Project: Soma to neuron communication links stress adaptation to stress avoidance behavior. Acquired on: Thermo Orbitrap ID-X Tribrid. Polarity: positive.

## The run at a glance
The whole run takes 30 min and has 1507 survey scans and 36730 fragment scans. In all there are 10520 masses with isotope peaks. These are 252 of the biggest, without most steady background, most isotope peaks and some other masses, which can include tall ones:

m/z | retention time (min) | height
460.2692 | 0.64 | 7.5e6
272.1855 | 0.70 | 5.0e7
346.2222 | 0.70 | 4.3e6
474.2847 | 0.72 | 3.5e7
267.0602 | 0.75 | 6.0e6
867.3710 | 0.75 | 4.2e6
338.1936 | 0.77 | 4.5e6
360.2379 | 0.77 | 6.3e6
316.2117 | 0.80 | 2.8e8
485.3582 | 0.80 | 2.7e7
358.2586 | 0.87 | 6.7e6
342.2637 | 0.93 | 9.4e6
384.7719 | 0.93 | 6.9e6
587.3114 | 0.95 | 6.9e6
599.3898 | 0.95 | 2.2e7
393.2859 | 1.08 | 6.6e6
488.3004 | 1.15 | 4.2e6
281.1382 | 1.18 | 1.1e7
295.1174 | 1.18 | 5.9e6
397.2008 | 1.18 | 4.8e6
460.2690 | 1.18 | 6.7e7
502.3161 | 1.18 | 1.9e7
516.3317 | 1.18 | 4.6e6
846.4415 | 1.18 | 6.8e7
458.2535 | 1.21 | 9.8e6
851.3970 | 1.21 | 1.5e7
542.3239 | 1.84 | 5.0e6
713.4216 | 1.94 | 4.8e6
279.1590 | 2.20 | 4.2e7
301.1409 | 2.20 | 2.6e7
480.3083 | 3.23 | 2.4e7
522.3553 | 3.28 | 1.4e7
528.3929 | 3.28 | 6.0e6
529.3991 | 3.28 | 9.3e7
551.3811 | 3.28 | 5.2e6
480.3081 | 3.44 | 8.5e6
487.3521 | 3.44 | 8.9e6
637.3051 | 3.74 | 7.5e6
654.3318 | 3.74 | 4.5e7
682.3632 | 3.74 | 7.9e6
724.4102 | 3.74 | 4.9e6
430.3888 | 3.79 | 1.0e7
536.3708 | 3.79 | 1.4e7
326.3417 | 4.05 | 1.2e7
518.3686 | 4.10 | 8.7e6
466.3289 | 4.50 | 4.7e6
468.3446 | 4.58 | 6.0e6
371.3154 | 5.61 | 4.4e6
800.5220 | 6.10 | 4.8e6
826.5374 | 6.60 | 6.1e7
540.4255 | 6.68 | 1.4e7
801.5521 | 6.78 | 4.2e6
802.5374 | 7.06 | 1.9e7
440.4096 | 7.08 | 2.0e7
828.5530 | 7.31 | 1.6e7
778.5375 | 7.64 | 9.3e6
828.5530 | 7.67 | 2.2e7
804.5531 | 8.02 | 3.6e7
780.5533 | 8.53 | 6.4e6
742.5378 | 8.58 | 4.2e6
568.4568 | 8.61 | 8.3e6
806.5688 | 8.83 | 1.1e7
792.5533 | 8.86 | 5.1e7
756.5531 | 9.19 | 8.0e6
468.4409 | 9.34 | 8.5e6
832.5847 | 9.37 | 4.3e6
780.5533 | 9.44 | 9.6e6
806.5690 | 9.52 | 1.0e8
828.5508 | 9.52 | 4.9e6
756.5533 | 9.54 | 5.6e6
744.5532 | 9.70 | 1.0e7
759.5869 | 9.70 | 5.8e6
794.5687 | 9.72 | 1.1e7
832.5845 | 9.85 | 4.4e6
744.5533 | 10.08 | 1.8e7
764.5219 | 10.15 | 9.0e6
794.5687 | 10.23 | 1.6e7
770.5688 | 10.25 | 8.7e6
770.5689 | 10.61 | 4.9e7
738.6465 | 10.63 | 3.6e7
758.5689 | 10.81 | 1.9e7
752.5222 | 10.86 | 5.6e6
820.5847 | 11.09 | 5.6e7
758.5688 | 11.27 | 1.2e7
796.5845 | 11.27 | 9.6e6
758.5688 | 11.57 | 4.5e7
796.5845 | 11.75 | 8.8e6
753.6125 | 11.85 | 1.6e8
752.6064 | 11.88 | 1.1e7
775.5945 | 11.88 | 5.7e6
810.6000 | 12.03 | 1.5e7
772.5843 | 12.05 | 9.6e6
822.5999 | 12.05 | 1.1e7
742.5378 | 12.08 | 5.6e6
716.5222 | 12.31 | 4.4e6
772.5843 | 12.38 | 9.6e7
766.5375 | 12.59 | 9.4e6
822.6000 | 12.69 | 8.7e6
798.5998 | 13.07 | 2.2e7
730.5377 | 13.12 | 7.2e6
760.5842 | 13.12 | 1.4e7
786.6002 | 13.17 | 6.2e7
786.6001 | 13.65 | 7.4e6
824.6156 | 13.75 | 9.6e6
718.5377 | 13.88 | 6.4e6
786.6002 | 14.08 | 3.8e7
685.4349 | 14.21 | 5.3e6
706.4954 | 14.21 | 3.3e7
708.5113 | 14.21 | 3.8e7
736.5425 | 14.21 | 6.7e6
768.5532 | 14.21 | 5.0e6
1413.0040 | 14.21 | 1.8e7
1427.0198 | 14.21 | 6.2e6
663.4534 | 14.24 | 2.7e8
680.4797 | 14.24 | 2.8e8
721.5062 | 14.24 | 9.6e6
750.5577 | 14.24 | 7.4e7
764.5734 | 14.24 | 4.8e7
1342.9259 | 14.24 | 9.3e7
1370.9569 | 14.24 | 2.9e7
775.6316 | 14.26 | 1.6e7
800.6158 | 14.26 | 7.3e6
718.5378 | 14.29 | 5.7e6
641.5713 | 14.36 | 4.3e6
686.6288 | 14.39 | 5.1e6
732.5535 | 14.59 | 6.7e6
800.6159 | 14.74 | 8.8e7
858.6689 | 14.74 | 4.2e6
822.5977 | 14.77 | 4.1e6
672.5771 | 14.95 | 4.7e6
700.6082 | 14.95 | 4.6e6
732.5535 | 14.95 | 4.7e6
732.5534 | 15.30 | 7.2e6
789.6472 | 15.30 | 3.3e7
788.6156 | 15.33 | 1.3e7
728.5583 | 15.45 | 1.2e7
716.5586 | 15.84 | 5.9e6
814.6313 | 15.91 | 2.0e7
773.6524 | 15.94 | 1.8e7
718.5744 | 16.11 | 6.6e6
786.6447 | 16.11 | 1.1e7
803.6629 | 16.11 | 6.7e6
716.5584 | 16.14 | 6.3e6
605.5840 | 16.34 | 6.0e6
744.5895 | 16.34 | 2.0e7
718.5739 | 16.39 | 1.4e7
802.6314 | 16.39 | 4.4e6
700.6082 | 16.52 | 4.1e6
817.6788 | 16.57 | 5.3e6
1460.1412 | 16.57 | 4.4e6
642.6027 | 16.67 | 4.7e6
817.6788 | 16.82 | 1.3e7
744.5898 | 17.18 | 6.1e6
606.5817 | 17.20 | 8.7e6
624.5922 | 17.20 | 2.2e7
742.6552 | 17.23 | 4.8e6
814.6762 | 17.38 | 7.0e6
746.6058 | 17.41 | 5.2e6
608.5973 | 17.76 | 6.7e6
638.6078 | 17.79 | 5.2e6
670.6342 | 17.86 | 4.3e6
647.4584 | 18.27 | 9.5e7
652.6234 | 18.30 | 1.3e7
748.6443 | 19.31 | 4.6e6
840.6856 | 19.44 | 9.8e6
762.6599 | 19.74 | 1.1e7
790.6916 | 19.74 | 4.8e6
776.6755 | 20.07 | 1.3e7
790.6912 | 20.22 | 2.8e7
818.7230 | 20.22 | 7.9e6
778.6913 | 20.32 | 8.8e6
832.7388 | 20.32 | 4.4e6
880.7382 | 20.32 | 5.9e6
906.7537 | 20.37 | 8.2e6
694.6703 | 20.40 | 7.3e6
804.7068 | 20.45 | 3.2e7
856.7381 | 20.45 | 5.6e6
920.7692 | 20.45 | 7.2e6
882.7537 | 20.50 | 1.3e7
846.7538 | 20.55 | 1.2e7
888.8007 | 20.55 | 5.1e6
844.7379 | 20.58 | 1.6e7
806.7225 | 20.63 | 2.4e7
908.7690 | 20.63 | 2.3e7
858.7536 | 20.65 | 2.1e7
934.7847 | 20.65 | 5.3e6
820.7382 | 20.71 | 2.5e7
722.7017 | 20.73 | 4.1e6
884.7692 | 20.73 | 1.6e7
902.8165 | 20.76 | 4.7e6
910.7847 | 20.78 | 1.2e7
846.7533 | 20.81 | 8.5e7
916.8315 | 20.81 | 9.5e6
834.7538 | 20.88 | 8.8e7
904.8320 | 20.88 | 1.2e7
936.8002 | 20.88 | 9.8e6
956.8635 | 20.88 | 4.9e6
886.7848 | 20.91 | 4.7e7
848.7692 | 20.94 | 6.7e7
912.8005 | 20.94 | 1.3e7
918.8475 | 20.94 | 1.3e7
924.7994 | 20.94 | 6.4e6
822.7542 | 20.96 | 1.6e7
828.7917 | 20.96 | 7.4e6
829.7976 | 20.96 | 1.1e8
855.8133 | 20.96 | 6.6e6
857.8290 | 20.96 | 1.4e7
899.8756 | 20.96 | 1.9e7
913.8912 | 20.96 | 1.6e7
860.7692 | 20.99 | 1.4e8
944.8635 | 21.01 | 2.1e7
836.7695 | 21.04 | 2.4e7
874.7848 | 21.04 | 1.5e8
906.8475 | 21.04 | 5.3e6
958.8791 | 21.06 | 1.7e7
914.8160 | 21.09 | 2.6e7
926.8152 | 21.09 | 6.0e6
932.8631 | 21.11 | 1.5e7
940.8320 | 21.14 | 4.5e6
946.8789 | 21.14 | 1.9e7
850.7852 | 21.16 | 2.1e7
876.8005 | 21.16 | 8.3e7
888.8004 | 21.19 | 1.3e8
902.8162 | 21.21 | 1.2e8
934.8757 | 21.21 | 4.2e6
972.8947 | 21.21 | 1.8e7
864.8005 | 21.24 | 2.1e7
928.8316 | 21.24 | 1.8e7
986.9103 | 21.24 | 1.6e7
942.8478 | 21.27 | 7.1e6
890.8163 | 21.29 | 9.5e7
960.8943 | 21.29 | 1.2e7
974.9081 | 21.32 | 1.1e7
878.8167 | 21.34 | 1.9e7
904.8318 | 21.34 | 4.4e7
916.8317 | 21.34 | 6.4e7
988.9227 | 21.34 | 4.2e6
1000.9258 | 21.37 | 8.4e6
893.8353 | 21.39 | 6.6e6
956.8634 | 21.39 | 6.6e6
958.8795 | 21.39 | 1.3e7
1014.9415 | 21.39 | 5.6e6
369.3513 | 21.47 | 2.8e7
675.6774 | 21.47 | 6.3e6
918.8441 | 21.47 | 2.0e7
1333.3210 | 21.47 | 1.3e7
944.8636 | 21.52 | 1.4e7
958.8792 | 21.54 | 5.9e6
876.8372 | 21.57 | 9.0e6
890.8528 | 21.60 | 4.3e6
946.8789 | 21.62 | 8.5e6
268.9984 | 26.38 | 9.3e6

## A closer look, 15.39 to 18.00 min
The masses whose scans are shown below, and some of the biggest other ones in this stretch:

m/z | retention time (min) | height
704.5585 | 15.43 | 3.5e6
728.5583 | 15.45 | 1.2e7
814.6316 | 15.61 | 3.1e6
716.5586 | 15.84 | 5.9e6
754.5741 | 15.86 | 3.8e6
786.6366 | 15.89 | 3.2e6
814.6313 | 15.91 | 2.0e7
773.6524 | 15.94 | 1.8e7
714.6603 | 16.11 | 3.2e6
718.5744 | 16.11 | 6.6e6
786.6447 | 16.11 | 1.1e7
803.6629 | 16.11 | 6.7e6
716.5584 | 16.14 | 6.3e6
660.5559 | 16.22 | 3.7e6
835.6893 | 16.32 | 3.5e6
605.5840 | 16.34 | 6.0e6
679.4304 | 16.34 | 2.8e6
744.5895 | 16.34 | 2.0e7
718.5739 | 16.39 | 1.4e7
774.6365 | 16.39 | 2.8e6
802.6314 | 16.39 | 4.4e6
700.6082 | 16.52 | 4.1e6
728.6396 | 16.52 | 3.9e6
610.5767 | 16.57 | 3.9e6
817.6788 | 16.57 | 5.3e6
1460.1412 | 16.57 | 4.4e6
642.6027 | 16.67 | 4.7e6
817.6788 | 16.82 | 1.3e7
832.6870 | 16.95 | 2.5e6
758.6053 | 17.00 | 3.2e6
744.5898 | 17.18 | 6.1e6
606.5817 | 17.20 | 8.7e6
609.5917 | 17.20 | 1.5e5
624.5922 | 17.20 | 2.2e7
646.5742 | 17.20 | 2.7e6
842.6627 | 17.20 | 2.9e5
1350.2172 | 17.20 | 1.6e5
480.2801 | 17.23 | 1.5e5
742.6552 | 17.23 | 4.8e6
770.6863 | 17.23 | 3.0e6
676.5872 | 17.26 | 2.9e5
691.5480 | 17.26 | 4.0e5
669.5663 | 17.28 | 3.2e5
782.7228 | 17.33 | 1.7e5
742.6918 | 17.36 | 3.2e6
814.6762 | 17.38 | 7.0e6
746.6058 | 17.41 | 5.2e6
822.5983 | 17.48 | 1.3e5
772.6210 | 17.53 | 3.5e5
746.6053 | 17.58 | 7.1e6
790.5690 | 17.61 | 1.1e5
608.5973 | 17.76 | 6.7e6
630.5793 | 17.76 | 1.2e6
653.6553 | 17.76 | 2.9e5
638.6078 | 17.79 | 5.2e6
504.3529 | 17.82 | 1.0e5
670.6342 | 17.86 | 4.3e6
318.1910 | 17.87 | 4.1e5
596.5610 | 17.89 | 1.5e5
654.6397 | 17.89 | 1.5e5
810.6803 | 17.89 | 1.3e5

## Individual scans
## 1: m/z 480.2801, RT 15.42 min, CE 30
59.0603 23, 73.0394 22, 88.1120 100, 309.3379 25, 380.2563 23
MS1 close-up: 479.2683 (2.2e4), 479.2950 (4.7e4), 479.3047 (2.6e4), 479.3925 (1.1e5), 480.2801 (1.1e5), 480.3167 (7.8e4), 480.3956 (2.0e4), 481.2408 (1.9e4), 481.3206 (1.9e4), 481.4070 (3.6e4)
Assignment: Fragments with one fitting formula: 88.1120 C5H14N+, 73.0394 C2H5N2O+, 59.0603 C2H7N2+. Formula: undetermined. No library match. The spectrum may be mixed.

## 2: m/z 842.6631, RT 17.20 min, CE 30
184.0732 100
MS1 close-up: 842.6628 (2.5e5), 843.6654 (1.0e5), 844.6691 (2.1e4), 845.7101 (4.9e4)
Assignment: C48H93NO8P+; most likely C48H92NO8P as [M+H]+. No structure assigned. (p = 0.90). Likely class: Glycerophospholipids.
Fragment ions:
- 184.0732 C5H15NO4P+

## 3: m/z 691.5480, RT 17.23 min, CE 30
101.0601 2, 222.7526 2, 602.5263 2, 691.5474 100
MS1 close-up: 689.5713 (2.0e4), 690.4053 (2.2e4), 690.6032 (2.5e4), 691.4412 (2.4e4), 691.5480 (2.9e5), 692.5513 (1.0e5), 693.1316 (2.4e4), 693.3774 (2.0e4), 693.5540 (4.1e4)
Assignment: C40H76NaO7+; most likely C40H76O7 as [M+Na]+. No structure assigned. This ion alone may not settle the call. (p = 0.93).
Fragment ions:
- 691.5474 precursor
- 602.5263 C39H70O4+•
- 101.0601 C5H9O2+

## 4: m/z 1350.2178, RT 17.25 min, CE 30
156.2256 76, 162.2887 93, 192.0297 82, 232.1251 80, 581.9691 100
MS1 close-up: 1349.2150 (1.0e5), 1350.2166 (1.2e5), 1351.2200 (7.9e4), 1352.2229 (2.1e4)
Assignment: Best ion formula, uncertain: C84H162N2NaO8+. This ion alone may not settle the call. Much of the strong signal is not assigned to this ion.

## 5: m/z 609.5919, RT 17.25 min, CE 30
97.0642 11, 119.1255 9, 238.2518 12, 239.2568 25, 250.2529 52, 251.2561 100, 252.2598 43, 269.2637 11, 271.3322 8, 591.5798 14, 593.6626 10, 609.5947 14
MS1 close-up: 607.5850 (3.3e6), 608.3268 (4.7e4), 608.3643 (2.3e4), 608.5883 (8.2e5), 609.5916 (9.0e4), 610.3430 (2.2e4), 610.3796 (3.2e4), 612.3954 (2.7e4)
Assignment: Precursor loses H2O to 591.5798. Fragments with one fitting formula: 97.0642 C6H9O+. Formula: undetermined. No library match.

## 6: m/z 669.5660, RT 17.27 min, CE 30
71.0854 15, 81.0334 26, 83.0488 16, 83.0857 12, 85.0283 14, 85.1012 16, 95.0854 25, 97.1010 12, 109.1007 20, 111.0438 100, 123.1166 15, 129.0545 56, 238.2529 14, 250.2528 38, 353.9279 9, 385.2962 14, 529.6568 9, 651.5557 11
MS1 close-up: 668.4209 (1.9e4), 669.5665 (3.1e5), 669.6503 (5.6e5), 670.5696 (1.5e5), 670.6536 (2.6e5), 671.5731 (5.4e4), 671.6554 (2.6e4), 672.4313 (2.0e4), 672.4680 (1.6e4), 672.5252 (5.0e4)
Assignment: Appears at about the same time as scan 3, and together they fit one molecule, C40H76O7, as [M+Na]+ there and [M+H]+ here. That would make the ion C40H77O7+.
Fragment ions:
- 651.5557 C40H75O6+ loss of H2O
- 129.0545 C6H9O3+
- 123.1166 C9H15+
- 111.0438 C6H7O2+
- 109.1007 C8H13+
- 97.1010 C7H13+
- 95.0854 C7H11+
- 85.1012 C6H13+
- 85.0283 C4H5O2+
- 83.0857 C6H11+
- 83.0488 C5H7O+
- 81.0334 C5H5O+
- 71.0854 C5H11+

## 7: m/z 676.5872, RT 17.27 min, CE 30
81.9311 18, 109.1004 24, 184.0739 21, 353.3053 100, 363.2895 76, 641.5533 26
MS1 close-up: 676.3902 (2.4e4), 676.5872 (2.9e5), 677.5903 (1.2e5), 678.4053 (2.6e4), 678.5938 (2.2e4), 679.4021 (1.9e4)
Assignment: Best ion formula, uncertain: C42H78NO5+.
Fragment ions:
- 363.2895 C23H39O3+
- 353.3053 C22H41O3+
- 109.1004 C8H13+

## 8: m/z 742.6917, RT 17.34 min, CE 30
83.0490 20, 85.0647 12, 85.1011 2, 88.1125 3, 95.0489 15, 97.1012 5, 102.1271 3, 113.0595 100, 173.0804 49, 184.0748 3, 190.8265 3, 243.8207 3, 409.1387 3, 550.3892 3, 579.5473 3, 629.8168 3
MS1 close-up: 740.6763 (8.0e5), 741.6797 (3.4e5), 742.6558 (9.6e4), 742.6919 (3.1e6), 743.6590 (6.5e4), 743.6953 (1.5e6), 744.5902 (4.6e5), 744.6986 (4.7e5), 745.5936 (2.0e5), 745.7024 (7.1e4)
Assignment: Formula C45H88O6 ([M+NH4]+), rings plus double bonds: 2. No structure assigned.
Fragment ions:
- 173.0804 C8H13O4+
- 113.0595 C6H9O2+
- 97.1012 C7H13+
- 95.0489 C6H7O+
- 85.0647 C5H9O+
- 83.0490 C5H7O+

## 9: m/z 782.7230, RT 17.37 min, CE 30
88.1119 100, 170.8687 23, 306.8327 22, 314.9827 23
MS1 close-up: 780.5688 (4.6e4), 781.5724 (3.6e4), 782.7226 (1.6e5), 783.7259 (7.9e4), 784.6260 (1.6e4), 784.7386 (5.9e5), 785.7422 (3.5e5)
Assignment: The ion is C48H96NO6+. (p = 0.95)

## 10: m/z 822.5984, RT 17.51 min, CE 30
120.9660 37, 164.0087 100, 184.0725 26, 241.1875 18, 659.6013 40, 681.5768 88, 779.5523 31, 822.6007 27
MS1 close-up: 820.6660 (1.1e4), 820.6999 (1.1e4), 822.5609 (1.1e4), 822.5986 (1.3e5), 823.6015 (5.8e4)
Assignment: The ion is C45H86NNaO8P+. (p = 0.92). Likely class: Glycerophospholipids.
Fragment ions:
- 822.6007 precursor
- 681.5768 C43H78NaO4+
- 164.0087 C2H8NNaO4P+

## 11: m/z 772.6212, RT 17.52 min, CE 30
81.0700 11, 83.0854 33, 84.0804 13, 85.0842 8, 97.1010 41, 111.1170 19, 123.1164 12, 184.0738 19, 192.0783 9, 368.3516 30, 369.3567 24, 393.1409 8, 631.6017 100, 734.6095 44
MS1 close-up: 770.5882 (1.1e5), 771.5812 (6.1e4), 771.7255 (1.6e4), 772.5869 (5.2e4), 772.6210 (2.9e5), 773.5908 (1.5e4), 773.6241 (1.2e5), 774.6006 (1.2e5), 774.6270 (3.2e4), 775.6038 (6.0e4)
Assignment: The ion is C44H87NO7P+. (p = 0.97). Likely class: Glycerophospholipids.
Fragment ions:
- 631.6017 C42H79O3+
- 368.3516 C23H46NO2+
- 192.0783 C7H15NO3P+
- 184.0738 C5H15NO4P+
- 123.1164 C9H15+
- 111.1170 C8H15+
- 97.1010 C7H13+
- 84.0804 C5H10N+
- 83.0854 C6H11+
- 81.0700 C6H9+

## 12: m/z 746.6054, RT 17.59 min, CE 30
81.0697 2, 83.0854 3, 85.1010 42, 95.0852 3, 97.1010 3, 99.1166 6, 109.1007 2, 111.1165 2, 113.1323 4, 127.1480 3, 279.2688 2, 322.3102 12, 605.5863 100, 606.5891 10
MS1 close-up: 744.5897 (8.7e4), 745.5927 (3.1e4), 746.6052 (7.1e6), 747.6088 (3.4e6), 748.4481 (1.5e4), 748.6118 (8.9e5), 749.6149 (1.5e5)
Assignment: C42H85NO7P+; most likely C42H84NO7P as [M+H]+. No structure assigned. (p = 1.00). Likely class: Glycerophospholipids.
Fragment ions:
- 605.5863 C40H77O3+
- 322.3102 C21H40NO+
- 99.1166 C7H15+
- 85.1010 C6H13+

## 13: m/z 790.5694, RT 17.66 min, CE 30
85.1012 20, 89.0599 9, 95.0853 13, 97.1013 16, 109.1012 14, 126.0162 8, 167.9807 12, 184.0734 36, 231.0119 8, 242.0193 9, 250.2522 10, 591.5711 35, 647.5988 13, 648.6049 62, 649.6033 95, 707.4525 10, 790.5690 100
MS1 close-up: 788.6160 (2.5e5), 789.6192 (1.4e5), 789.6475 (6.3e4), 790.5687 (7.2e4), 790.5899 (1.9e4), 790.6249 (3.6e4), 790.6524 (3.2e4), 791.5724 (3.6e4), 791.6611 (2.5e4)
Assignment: Appears at about the same time as scan 12, and together they fit one molecule, C42H84NO7P, as [M+H]+ there and [M+2Na-H]+ here. From this scan alone: Fragments with one fitting formula: 109.1012 C8H13+, 97.1013 C7H13+, 95.0853 C7H11+, 89.0599 C4H9O2+, 85.1012 C6H13+. Formula: undetermined. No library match. The spectrum may be mixed.

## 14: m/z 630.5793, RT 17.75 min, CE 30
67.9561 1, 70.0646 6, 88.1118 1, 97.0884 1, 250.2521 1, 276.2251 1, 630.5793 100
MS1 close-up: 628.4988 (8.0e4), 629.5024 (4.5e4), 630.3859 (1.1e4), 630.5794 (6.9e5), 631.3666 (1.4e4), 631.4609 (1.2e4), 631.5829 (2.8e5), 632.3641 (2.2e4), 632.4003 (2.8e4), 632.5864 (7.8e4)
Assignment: Lipid Cer 39:1;O2 (C39H77NO3, [M+Na]+); chains and positions are not fixed. This ion alone may not settle the call. (p = 0.92).
Fragment ions:
- 630.5793 precursor
- 250.2521 C17H32N+
- 88.1118 C5H14N+
- 70.0646 C4H8N+

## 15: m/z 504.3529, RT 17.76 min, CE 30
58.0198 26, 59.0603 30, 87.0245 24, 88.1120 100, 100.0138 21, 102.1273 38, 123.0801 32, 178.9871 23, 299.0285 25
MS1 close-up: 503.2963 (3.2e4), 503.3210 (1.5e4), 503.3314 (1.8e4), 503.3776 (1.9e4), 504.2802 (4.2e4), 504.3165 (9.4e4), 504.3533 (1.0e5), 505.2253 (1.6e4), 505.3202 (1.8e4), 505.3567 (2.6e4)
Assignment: Fragments with one fitting formula: 123.0801 C8H11O+, 102.1273 C6H16N+, 88.1120 C5H14N+, 59.0603 C2H7N2+. Formula: undetermined. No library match. The spectrum may be mixed.

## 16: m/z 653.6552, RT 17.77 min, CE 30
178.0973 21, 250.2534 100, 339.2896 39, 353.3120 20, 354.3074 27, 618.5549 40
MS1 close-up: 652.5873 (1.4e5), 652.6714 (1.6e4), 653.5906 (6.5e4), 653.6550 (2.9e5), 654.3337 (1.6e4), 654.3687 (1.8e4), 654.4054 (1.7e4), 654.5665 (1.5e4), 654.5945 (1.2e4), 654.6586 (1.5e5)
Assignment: C41H85N2O3+; most likely C41H81NO3 as [M+NH4]+. No structure assigned. (p = 0.92).
Fragment ions:
- 339.2896 C21H39O3+
- 250.2534 C17H32N+

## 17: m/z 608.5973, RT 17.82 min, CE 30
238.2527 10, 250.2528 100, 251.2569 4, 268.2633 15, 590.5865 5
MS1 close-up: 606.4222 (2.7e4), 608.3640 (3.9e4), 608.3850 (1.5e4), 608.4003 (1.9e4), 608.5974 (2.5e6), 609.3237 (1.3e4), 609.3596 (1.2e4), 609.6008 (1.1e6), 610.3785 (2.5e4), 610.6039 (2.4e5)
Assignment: Elutes with scan 14, and together they fit one molecule, C39H77NO3, as [M+Na]+ there and [M+H]+ here. That would make the ion C39H78NO3+.
Fragment ions:
- 590.5865 C39H76NO2+ loss of H2O
- 268.2633 C17H34NO+
- 250.2528 C17H32N+
- 238.2527 C16H32N+

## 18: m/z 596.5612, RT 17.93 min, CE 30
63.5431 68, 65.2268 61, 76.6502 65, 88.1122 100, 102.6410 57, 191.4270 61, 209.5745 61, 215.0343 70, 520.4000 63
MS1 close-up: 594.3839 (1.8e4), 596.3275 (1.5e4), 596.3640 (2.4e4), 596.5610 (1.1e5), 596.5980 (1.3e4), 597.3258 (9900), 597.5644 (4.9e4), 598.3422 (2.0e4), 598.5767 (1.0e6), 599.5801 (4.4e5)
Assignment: Best ion formula, uncertain: C37H74NO4+. Much of the strong signal is not assigned to this ion.

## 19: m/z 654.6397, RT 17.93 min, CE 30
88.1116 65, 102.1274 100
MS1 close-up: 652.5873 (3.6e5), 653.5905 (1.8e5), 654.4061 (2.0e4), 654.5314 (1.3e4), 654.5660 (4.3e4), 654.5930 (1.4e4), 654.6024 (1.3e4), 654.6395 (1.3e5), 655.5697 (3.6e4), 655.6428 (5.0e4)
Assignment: Best ion formula, uncertain: C41H84NO4+. (p = 0.69)

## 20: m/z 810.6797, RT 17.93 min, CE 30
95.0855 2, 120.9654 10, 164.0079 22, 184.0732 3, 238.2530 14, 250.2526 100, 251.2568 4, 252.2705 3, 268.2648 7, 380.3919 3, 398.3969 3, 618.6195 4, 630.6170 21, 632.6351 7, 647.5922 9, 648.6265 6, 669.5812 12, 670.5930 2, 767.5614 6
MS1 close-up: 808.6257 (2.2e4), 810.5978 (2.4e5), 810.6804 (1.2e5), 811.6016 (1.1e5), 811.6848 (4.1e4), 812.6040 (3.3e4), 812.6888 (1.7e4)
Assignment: A weak lead: HexCer 42:2;O2, C48H91NO8, [M+H]+. (p = 0.54) The spectrum may be mixed.
Fragment ions:
- 648.6265 C42H82NO3+
- 630.6170 C42H80NO2+
- 250.2526 C17H32N+
- 238.2530 C16H32N+

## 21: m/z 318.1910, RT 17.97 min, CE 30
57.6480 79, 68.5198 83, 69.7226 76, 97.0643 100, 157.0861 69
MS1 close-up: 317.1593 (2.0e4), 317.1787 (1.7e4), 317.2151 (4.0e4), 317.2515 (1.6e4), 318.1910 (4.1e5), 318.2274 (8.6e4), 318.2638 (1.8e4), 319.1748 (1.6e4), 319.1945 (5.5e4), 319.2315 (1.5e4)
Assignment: Best ion formula, uncertain: C15H28NO6+. This scan alone may not settle the call. Much of the strong signal is not assigned to this ion.

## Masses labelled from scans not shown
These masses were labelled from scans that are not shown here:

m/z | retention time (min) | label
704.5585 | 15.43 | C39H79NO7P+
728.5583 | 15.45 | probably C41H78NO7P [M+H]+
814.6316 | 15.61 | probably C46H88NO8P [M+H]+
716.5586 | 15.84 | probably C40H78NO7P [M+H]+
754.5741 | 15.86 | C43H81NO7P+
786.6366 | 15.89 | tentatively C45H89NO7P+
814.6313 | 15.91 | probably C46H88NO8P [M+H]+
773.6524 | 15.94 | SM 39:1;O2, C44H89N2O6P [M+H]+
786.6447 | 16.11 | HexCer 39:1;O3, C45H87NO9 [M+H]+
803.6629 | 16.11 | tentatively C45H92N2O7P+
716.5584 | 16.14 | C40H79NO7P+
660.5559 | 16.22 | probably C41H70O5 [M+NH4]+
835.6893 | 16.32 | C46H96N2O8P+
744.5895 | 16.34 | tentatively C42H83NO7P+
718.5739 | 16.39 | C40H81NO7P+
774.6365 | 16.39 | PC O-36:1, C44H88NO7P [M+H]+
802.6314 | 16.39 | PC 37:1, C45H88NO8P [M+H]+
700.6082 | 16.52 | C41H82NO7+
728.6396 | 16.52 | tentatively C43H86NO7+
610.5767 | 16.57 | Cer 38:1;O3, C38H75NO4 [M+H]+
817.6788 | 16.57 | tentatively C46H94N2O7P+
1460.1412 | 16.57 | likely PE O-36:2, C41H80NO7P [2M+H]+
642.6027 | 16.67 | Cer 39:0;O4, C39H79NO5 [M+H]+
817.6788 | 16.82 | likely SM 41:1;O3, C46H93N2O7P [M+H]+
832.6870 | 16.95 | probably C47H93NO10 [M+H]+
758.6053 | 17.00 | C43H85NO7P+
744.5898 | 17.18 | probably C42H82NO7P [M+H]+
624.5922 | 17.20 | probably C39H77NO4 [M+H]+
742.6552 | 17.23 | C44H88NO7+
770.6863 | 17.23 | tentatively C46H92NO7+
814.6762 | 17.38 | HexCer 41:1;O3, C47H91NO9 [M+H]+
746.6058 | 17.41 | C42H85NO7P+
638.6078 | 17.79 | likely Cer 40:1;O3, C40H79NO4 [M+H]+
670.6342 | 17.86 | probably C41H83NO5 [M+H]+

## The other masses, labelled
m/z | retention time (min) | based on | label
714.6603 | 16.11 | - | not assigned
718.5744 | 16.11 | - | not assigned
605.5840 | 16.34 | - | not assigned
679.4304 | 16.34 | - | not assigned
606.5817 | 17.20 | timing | probably [M+H-H2O]+ of the molecule that gives 624.5922 (C39H77NO4)
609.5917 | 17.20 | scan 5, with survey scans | probably an isotope peak of 606.5817
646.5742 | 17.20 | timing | probably [M+Na]+ of the molecule that gives 624.5922 (C39H77NO4)
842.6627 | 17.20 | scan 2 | probably C48H92NO8P [M+H]+
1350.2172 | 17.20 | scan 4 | tentatively C84H162N2NaO8+ (the spectrum may be mixed)
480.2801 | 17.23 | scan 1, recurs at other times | not assigned (perhaps background, or a peak's tail)
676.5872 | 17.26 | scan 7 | tentatively C42H78NO5+
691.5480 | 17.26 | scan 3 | probably C40H76O7 [M+Na]+
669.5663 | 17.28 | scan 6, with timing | probably [M+H]+ of the molecule that gives 691.5480 (C40H76O7)
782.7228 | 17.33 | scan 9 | C48H96NO6+
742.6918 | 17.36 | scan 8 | probably C45H88O6 [M+NH4]+
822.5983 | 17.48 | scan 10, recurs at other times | C45H86NNaO8P+ (perhaps background, or a peak's tail)
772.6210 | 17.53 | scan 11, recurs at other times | C44H87NO7P+ (perhaps background, or a peak's tail)
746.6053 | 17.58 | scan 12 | probably C42H84NO7P [M+H]+
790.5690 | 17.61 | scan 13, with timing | probably [M+2Na-H]+ of the molecule that gives 746.6053 (C42H84NO7P)
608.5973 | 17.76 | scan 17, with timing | probably [M+H]+ of the molecule that gives 630.5793 (likely Cer 39:1;O2)
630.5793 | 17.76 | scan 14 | likely Cer 39:1;O2, C39H77NO3 [M+Na]+
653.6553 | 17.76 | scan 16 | probably C41H81NO3 [M+NH4]+
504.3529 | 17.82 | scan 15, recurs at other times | not assigned (perhaps background, or a peak's tail)
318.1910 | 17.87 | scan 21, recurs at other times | tentatively C15H28NO6+ (the spectrum may be mixed) (perhaps background, or a peak's tail)
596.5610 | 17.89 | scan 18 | tentatively C37H74NO4+ (the spectrum may be mixed)
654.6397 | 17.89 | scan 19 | tentatively C41H84NO4+
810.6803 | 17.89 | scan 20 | tentatively HexCer 42:2;O2, C48H91NO8 [M+H]+ (the spectrum may be mixed)

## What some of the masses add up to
- At 17.20 min, 3 masses probably come from one molecule, C39H77NO4: 624.5922 [M+H]+, 646.5742 [M+Na]+ and 606.5817 [M+H-H2O]+.
- At 17.26 min, 2 masses probably come from one molecule, C40H76O7: 691.5480 [M+Na]+ and 669.5663 [M+H]+.
- At 17.58 min, 2 masses probably come from one molecule, C42H84NO7P: 746.6053 [M+H]+ and 790.5690 [M+2Na-H]+.
- At 17.76 min, 2 masses probably come from one molecule, likely Cer 39:1;O2 (C39H77NO3): 630.5793 [M+Na]+ and 608.5973 [M+H]+.